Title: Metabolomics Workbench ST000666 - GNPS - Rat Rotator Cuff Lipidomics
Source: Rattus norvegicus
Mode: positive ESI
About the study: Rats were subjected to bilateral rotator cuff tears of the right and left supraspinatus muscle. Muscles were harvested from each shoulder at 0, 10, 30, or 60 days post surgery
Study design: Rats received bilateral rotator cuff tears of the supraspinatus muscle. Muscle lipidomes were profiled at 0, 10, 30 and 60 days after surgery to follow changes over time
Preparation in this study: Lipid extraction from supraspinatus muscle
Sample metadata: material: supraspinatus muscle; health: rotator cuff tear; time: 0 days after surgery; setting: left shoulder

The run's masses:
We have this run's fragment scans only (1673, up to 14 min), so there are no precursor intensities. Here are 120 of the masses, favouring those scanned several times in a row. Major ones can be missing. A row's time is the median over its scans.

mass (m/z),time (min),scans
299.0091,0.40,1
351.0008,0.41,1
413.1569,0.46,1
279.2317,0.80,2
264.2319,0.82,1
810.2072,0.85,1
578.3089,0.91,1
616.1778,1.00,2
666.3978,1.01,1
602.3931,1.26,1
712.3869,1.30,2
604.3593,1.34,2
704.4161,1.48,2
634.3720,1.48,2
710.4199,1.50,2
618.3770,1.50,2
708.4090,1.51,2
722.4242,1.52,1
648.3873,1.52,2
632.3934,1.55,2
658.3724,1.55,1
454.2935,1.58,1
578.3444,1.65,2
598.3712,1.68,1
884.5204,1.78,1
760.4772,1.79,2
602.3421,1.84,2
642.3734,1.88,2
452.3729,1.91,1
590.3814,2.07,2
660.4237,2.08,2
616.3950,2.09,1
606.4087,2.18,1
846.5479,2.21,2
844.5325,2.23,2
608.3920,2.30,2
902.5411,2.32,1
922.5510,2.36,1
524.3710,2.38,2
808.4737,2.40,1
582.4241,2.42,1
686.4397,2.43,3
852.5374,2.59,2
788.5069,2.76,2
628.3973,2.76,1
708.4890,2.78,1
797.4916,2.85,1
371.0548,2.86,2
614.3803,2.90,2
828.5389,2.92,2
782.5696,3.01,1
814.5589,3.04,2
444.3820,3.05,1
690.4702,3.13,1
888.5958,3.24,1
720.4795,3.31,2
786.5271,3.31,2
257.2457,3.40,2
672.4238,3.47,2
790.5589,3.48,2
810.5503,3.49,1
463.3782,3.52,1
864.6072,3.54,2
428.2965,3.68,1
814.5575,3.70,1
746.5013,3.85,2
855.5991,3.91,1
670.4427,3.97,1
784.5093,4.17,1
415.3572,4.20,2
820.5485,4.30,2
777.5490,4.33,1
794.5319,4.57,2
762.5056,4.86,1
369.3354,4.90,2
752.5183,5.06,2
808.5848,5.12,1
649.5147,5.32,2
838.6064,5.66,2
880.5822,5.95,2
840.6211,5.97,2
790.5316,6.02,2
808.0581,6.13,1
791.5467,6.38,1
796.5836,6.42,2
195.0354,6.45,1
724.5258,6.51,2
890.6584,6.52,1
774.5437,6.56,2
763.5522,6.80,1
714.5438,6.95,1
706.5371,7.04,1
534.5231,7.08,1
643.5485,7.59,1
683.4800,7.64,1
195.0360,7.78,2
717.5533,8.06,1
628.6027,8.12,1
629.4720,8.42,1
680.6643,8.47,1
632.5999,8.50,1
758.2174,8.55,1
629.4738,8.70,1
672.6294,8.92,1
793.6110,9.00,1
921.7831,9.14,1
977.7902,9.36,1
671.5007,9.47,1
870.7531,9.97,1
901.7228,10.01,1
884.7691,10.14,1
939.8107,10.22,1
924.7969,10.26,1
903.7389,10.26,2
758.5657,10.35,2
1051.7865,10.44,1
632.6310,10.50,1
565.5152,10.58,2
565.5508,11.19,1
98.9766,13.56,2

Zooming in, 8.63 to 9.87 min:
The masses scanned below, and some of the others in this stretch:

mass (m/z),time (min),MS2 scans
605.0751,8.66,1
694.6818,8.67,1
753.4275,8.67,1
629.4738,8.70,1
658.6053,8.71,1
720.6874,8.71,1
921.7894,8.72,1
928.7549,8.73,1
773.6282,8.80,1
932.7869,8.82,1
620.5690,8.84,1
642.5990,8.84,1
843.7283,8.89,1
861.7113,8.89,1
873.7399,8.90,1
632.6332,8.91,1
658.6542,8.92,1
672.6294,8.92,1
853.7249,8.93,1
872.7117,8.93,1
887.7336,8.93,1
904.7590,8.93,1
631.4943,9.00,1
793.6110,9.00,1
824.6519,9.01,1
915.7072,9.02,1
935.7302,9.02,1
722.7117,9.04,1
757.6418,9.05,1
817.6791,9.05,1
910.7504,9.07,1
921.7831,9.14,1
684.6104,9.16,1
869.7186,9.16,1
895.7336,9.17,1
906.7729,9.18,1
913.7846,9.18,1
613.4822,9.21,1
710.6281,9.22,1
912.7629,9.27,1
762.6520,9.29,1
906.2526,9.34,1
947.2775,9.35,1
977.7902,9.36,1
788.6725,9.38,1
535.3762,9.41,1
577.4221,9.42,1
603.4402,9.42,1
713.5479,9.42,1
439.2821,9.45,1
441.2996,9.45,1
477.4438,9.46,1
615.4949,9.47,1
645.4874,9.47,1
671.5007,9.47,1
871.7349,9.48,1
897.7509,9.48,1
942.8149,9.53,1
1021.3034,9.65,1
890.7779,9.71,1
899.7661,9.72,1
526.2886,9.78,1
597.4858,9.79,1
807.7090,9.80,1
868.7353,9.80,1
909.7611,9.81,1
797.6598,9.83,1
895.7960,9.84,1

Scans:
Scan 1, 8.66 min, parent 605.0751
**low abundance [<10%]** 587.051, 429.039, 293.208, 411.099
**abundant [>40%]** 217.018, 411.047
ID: Candidate ion formulas, none certain: C18H27N2O17P2+, score 0.11.

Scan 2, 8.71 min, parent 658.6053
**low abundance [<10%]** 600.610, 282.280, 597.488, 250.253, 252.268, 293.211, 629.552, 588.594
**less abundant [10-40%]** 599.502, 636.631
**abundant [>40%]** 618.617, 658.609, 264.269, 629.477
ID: C41H81NNaO3+; most likely C41H81NO3 as [M+Na]+. No structure assigned. Estimated probability 0.93. Class: Sphingolipids.
Peaks: m/z 264.269 C18H34N+; m/z 282.280 C18H36NO+; m/z 600.610 C41H78NO+; m/z 658.609 C41H81NNaO3+ (precursor)

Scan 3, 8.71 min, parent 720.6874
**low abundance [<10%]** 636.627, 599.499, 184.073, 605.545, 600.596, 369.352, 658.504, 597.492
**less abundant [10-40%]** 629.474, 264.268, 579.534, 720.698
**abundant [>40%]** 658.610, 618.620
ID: Candidate ion formulas, none certain: C46H90NO4+, score 0.58. If C46H90NO4+: fragment formulas: 658.610 C43H80NO3+, 636.627 C41H82NO3+, 618.620 C41H80NO2+, 579.534 C37H71O4+, 264.268 C18H34N+.

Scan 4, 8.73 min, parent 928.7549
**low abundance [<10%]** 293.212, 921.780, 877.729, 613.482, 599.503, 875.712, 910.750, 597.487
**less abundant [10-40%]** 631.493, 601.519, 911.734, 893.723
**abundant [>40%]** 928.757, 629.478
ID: C57H102NO8+; most likely C57H98O8 as [M+NH4]+. No structure assigned. Estimated probability 0.92. Class: Glycerolipids.
Peaks: m/z 293.212 C18H29O3+; m/z 599.503 C39H67O4+; m/z 601.519 C39H69O4+; m/z 613.482 C39H65O5+; m/z 629.478 C39H65O6+; m/z 631.493 C39H67O6+; m/z 875.712 C57H95O6+ loss of 2 H2O + NH3; m/z 893.723 C57H97O7+ loss of H2O + NH3; m/z 911.734 C57H99O8+ loss of NH3; m/z 928.757 C57H102NO8+ (precursor)

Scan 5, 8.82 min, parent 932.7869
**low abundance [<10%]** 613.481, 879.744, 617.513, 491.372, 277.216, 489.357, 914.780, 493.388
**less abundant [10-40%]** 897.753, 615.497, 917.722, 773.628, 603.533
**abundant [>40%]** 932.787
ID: Tentative: TG 54:4;O2 (C57H102O8, [M+NH4]+). Sum composition; the individual chains are not resolved. Belongs to triacylglycerol.
Peaks: m/z 277.216 C18H29O2+; m/z 491.372 C30H51O5+; m/z 493.388 C30H53O5+; m/z 603.533 C39H71O4+; m/z 879.744 C57H99O6+ loss of 2 H2O + NH3; m/z 897.753 C57H101O7+ loss of H2O + NH3; m/z 932.787 C57H106NO8+ (precursor)

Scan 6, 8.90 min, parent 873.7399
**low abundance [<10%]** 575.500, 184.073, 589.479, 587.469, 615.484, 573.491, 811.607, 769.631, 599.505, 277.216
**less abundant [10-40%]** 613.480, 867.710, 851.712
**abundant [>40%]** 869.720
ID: Best ion formula, uncertain: C50H102N2O7P+. Some main peaks are unassigned, so the spectrum may be mixed.

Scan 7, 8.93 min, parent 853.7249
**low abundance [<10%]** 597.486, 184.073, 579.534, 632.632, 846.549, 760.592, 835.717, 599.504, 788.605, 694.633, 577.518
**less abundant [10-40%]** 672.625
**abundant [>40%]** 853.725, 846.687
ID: The ion is C55H97O6+. A better scan would help confirm this.

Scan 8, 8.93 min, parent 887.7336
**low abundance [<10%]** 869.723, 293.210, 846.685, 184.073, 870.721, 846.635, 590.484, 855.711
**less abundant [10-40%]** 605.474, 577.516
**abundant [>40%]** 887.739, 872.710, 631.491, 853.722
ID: Best ion formula, uncertain: C55H99O8+.
Peaks: m/z 293.210 C18H29O3+; m/z 577.516 C37H69O4+; m/z 631.491 C39H67O6+; m/z 855.711 C54H95O7+ loss of CH4O; m/z 869.723 C55H97O7+ loss of H2O; m/z 872.710 C54H96O8+•; m/z 887.739 C55H99O8+ (precursor)

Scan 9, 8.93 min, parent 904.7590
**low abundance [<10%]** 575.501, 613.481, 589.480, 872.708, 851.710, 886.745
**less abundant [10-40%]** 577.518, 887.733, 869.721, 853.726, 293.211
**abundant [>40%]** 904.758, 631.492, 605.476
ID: Best ion formula, uncertain: C55H102NO8+.
Peaks: m/z 293.211 C18H29O3+; m/z 575.501 C37H67O4+; m/z 577.518 C37H69O4+; m/z 589.480 C37H65O5+; m/z 605.476 C37H65O6+; m/z 631.492 C39H67O6+; m/z 851.710 C55H95O6+ loss of 2 H2O + NH3; m/z 869.721 C55H97O7+ loss of H2O + NH3; m/z 886.745 C55H100NO7+ loss of H2O; m/z 887.733 C55H99O8+ loss of NH3; m/z 904.758 C55H102NO8+ (precursor)

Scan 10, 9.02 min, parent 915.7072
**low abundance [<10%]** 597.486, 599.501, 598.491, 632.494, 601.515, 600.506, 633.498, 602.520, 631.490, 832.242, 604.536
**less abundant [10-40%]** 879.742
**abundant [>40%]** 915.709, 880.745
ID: Best ion formula, uncertain: C57H96NaO7+. This ion alone may not settle the call.

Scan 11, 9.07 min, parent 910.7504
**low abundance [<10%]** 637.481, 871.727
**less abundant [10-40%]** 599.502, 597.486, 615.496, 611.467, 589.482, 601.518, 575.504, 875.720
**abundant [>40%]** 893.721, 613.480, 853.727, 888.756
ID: Best ion formula, uncertain: C57H100NO7+.
Peaks: m/z 575.504 C37H67O4+; m/z 589.482 C37H65O5+; m/z 597.486 C39H65O4+; m/z 599.502 C39H67O4+; m/z 601.518 C39H69O4+; m/z 611.467 C39H63O5+; m/z 613.480 C39H65O5+; m/z 615.496 C39H67O5+; m/z 637.481 C41H65O5+; m/z 853.727 C55H97O6+ loss of C2H3NO; m/z 893.721 C57H97O7+ loss of NH3

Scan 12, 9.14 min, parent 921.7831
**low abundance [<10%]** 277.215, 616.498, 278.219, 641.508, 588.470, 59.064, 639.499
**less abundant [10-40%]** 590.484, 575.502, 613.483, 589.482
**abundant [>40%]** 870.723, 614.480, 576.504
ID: Best ion formula, uncertain: C55H105N2O8+. This ion alone may not settle the call.

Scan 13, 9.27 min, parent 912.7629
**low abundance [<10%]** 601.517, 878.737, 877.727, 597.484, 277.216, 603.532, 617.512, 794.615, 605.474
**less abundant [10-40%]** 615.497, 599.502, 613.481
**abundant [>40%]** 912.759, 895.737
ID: Level 3: C57H98O7 | [M+NH4]+ | TG 54:6;O or isomer. Only the total of carbons and double bonds is known. (triacylglycerol).
Peaks: m/z 277.216 C18H29O2+; m/z 601.517 C39H69O4+; m/z 613.481 C39H65O5+; m/z 615.497 C39H67O5+; m/z 895.737 C57H99O7+ loss of NH3; m/z 912.759 C57H102NO7+ (precursor)

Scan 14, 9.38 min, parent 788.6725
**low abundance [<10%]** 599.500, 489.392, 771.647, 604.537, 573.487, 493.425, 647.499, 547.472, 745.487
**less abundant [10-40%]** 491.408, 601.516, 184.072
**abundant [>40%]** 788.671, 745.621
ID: Level 4: C49H90NO6+.
Peaks: m/z 489.392 C31H53O4+; m/z 491.408 C31H55O4+; m/z 493.425 C31H57O4+; m/z 573.487 C37H65O4+; m/z 599.500 C39H67O4+ loss of C10H23NO2; m/z 745.621 C46H83NO6+•; m/z 771.647 C49H87O6+ loss of NH3; m/z 788.671 C49H90NO6+ (precursor)

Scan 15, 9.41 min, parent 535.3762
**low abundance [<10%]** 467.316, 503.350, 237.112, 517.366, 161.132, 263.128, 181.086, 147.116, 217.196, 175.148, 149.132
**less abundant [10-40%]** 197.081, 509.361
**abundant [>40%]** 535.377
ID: Losses from the precursor: C5H8 to 467.316. Candidate ion formulas, none certain: C35H51O4+, score 0.89. If C35H51O4+: assigned ions: 517.366 C35H49O3+, 509.361 C33H49O4+, 503.350 C34H47O3+, 467.316 C30H43O4+, 263.128 C15H19O4+, 237.112 C13H17O4+, 217.196 C16H25+, 197.081 C10H13O4+, 181.086 C10H13O3+, 161.132 C12H17+, 147.116 C11H15+.

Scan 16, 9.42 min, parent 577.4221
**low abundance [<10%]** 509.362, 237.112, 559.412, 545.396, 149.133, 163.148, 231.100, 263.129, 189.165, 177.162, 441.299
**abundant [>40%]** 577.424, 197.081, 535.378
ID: Losses from the precursor: C3H6 to 535.378. Candidate ion formulas, none certain: C36H58NaO4+, score 0.13.

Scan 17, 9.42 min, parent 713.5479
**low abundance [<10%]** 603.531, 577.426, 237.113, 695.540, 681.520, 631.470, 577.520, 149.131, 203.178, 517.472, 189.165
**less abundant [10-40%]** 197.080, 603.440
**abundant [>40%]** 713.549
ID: Best ion formula, uncertain: C48H73O4+. A better scan would help confirm this. Estimated probability 0.73.
Peaks: m/z 197.080 C10H13O4+; m/z 237.113 C13H17O4+; m/z 577.426 C38H57O4+ loss of C10H16; m/z 603.440 C40H59O4+ loss of C8H14; m/z 631.470 C42H63O4+ loss of C6H10; m/z 695.540 C48H71O3+ loss of H2O; m/z 713.549 C48H73O4+ (precursor)

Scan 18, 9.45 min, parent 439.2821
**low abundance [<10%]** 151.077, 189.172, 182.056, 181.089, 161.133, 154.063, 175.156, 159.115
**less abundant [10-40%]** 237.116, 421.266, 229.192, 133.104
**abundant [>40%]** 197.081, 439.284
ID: Best ion formula, uncertain: C28H39O4+. A better scan would help confirm this. Estimated probability 0.77.
Peaks: m/z 161.133 C12H17+; m/z 197.081 C10H13O4+; m/z 439.284 C28H39O4+ (precursor)

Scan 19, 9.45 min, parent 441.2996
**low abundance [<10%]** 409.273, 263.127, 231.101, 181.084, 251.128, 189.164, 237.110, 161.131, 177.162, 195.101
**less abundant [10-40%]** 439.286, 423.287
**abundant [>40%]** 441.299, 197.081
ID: Best ion formula, uncertain: C28H41O4+. Estimated probability 0.53.
Peaks: m/z 189.164 C14H21+; m/z 195.101 C11H15O3+; m/z 197.081 C10H13O4+; m/z 231.101 C14H15O3+; m/z 251.128 C14H19O4+ loss of C14H22; m/z 263.127 C15H19O4+ loss of C13H22; m/z 409.273 C27H37O3+ loss of CH4O; m/z 423.287 C28H39O3+ loss of H2O; m/z 441.299 C28H41O4+ (precursor)

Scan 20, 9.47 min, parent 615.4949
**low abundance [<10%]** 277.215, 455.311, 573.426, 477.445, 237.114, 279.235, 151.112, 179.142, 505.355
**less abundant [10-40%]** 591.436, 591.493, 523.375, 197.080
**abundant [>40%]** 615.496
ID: Best ion formula, uncertain: C37H68NaO5+. A better scan would help confirm this.

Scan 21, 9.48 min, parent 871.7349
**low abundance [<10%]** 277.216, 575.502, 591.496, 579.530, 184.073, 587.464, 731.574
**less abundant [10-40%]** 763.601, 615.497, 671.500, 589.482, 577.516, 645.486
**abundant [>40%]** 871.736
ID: Best ion formula, uncertain: C55H99O7+. Estimated probability 0.58.
Peaks: m/z 277.216 C18H29O2+; m/z 575.502 C37H67O4+; m/z 577.516 C37H69O4+; m/z 589.482 C37H65O5+; m/z 591.496 C37H67O5+; m/z 615.497 C39H67O5+; m/z 871.736 C55H99O7+ (precursor)

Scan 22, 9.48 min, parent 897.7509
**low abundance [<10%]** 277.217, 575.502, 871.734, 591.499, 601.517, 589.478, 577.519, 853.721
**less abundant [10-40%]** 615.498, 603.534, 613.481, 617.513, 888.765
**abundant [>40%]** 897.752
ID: Best ion formula, uncertain: C57H101O7+. This ion alone may not settle the call. Estimated probability 0.66.
Peaks: m/z 277.217 C18H29O2+; m/z 575.502 C37H67O4+; m/z 591.499 C37H67O5+; m/z 601.517 C39H69O4+; m/z 603.534 C39H71O4+; m/z 613.481 C39H65O5+; m/z 615.498 C39H67O5+; m/z 617.513 C39H69O5+; m/z 871.734 C55H99O7+ loss of C2H2; m/z 897.752 C57H101O7+ (precursor)

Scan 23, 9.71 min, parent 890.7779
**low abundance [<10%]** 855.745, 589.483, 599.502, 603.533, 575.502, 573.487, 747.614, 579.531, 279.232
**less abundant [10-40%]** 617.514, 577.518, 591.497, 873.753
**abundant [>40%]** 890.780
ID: Best ion formula, uncertain: C55H104NO7+.
Peaks: m/z 279.232 C18H31O2+; m/z 573.487 C37H65O4+; m/z 575.502 C37H67O4+; m/z 577.518 C37H69O4+; m/z 589.483 C37H65O5+; m/z 591.497 C37H67O5+; m/z 603.533 C39H71O4+; m/z 617.514 C39H69O5+; m/z 747.614 C46H83O7+ loss of C9H21N; m/z 855.745 C55H99O6+ loss of H2O + NH3; m/z 873.753 C55H101O7+ loss of NH3; m/z 890.780 C55H104NO7+ (precursor)

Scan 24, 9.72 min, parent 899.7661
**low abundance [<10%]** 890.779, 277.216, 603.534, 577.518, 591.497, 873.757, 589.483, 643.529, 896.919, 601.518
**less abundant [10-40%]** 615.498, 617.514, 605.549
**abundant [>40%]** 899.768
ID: Best ion formula, uncertain: C57H103O7+.
Peaks: m/z 277.216 C18H29O2+; m/z 577.518 C37H69O4+; m/z 589.483 C37H65O5+; m/z 591.497 C37H67O5+; m/z 603.534 C39H71O4+; m/z 605.549 C39H73O4+; m/z 615.498 C39H67O5+; m/z 617.514 C39H69O5+; m/z 643.529 C41H71O5+; m/z 873.757 C55H101O7+ loss of C2H2; m/z 899.768 C57H103O7+ (precursor)

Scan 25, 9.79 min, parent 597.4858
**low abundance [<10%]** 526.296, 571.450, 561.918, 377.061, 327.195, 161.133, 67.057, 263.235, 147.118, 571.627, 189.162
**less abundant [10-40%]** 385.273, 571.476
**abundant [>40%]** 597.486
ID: Best ion formula, uncertain: C39H65O4+.

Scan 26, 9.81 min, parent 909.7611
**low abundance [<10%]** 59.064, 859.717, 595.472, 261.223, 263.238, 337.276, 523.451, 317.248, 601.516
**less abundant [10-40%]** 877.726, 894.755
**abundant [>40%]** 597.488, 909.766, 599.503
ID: Best ion formula, uncertain: C57H101N2O6+. This ion alone may not settle the call. Estimated probability 0.64.
Peaks: m/z 597.488 C39H65O4+; m/z 909.766 C57H101N2O6+ (precursor)

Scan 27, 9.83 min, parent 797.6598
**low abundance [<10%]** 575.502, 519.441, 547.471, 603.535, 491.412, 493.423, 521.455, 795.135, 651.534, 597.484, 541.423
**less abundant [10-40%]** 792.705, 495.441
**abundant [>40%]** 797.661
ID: Best ion formula, uncertain: C51H89O6+. A better scan would help confirm this. Estimated probability 0.77.
Peaks: m/z 491.412 C31H55O4+; m/z 493.423 C31H57O4+; m/z 495.441 C31H59O4+; m/z 519.441 C33H59O4+; m/z 521.455 C33H61O4+; m/z 547.471 C35H63O4+; m/z 575.502 C37H67O4+; m/z 603.535 C39H71O4+ loss of C12H18O2; m/z 797.661 C51H89O6+ (precursor)

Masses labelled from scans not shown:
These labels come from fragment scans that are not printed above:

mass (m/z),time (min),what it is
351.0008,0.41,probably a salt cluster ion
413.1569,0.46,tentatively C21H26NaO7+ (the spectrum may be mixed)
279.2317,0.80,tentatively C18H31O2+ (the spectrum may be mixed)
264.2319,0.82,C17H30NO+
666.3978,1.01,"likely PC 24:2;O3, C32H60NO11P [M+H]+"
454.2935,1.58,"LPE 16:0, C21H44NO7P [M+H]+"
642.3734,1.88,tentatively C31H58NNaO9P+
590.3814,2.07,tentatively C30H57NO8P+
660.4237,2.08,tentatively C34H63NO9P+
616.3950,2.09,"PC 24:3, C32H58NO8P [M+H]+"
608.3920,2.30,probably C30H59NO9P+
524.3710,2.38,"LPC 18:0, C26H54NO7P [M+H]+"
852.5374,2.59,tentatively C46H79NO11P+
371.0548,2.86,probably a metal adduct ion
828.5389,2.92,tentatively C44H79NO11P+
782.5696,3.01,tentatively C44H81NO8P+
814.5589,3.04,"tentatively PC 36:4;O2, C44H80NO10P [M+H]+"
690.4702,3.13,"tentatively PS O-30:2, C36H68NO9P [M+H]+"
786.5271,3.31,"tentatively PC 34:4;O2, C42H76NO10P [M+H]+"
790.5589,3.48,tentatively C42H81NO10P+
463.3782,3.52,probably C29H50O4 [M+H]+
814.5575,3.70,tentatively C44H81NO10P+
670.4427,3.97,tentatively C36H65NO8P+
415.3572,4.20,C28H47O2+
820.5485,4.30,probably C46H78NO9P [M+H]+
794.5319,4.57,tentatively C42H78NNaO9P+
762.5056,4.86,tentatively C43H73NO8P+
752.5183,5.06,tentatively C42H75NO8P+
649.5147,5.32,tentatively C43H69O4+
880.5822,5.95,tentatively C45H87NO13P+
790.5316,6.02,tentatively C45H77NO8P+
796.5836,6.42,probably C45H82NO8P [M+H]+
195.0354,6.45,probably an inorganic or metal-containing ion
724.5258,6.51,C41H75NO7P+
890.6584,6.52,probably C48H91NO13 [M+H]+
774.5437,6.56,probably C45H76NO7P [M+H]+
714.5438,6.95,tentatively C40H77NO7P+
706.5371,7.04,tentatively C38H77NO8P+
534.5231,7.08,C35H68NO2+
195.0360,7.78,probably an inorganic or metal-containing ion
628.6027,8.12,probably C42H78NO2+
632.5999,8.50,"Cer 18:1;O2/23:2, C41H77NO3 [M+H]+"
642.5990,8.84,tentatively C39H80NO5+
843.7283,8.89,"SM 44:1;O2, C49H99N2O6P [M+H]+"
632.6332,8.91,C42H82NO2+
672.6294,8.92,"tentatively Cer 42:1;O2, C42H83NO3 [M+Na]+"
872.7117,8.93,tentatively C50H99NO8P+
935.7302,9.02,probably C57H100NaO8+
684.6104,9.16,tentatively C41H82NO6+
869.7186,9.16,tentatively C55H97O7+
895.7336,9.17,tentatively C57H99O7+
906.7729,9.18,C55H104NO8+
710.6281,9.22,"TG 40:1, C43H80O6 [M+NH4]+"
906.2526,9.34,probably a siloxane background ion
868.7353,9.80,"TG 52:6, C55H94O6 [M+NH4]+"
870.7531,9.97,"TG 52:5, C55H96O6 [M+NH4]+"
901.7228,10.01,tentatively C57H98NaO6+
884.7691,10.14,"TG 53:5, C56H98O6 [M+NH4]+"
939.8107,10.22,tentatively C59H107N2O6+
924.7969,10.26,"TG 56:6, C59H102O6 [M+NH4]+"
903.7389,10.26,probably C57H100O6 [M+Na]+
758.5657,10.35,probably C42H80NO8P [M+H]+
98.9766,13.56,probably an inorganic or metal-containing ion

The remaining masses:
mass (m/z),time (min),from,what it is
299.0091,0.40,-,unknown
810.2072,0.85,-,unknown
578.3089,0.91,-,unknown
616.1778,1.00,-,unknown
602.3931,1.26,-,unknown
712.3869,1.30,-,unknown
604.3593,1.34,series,"probably an ethoxylated polymer, in a series 44.026 Da apart in neutral mass"
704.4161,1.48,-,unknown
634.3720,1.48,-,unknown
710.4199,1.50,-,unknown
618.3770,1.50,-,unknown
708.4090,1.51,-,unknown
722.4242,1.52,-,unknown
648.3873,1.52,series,"probably an ethoxylated polymer, in a series 44.026 Da apart in neutral mass"
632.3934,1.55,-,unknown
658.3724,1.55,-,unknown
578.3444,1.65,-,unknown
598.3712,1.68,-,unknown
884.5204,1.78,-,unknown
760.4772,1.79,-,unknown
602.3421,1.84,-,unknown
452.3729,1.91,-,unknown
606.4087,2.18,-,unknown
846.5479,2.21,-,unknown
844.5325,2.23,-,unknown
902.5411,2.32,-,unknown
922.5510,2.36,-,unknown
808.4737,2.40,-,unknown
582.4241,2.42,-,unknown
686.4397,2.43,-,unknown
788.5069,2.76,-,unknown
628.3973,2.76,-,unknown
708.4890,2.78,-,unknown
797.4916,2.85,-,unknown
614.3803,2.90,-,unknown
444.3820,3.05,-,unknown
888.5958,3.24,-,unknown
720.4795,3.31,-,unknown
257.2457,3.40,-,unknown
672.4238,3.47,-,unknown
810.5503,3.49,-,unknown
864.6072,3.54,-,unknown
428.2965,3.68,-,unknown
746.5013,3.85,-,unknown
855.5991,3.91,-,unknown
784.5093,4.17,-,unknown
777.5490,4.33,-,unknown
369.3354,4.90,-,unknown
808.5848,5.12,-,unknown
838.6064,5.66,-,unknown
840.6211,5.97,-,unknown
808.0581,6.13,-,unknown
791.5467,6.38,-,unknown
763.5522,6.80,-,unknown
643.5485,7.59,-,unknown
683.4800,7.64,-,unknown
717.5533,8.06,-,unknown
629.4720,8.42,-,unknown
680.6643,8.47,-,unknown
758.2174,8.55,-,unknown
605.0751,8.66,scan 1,unknown
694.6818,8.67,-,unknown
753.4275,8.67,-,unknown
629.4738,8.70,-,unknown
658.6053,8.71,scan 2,probably C41H81NO3 [M+Na]+
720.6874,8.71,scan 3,unknown
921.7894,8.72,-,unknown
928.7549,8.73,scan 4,probably C57H98O8 [M+NH4]+
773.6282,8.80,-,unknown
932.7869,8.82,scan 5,"tentatively TG 54:4;O2 or an isomer, C57H102O8 [M+NH4]+"
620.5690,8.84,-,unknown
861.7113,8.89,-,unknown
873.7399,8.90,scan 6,tentatively C50H102N2O7P+ (the spectrum may be mixed)
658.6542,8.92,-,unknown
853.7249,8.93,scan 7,probably C55H97O6+
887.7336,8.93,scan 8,tentatively C55H99O8+
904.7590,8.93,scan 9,tentatively C55H102NO8+
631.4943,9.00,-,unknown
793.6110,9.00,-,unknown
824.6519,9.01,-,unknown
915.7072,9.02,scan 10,tentatively C57H96NaO7+
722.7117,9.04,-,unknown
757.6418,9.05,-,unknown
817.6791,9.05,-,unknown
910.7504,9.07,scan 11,tentatively C57H100NO7+
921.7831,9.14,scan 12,tentatively C55H105N2O8+
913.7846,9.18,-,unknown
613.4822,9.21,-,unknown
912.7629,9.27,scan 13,"tentatively TG 54:6;O or an isomer, C57H98O7 [M+NH4]+"
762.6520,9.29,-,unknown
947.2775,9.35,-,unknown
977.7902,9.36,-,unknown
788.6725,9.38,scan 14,C49H90NO6+
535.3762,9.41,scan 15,unknown
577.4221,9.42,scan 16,unknown
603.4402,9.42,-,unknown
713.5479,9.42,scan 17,tentatively C48H73O4+
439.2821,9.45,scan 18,tentatively C28H39O4+
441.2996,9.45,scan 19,tentatively C28H41O4+
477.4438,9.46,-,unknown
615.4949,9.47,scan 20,tentatively C37H68NaO5+
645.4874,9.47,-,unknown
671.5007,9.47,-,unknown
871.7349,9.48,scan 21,tentatively C55H99O7+
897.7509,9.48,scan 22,tentatively C57H101O7+
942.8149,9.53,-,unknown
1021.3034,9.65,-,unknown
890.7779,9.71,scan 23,tentatively C55H104NO7+
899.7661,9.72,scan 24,tentatively C57H103O7+
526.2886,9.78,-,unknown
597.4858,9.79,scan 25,tentatively C39H65O4+
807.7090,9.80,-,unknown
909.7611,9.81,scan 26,tentatively C57H101N2O6+
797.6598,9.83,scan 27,tentatively C51H89O6+
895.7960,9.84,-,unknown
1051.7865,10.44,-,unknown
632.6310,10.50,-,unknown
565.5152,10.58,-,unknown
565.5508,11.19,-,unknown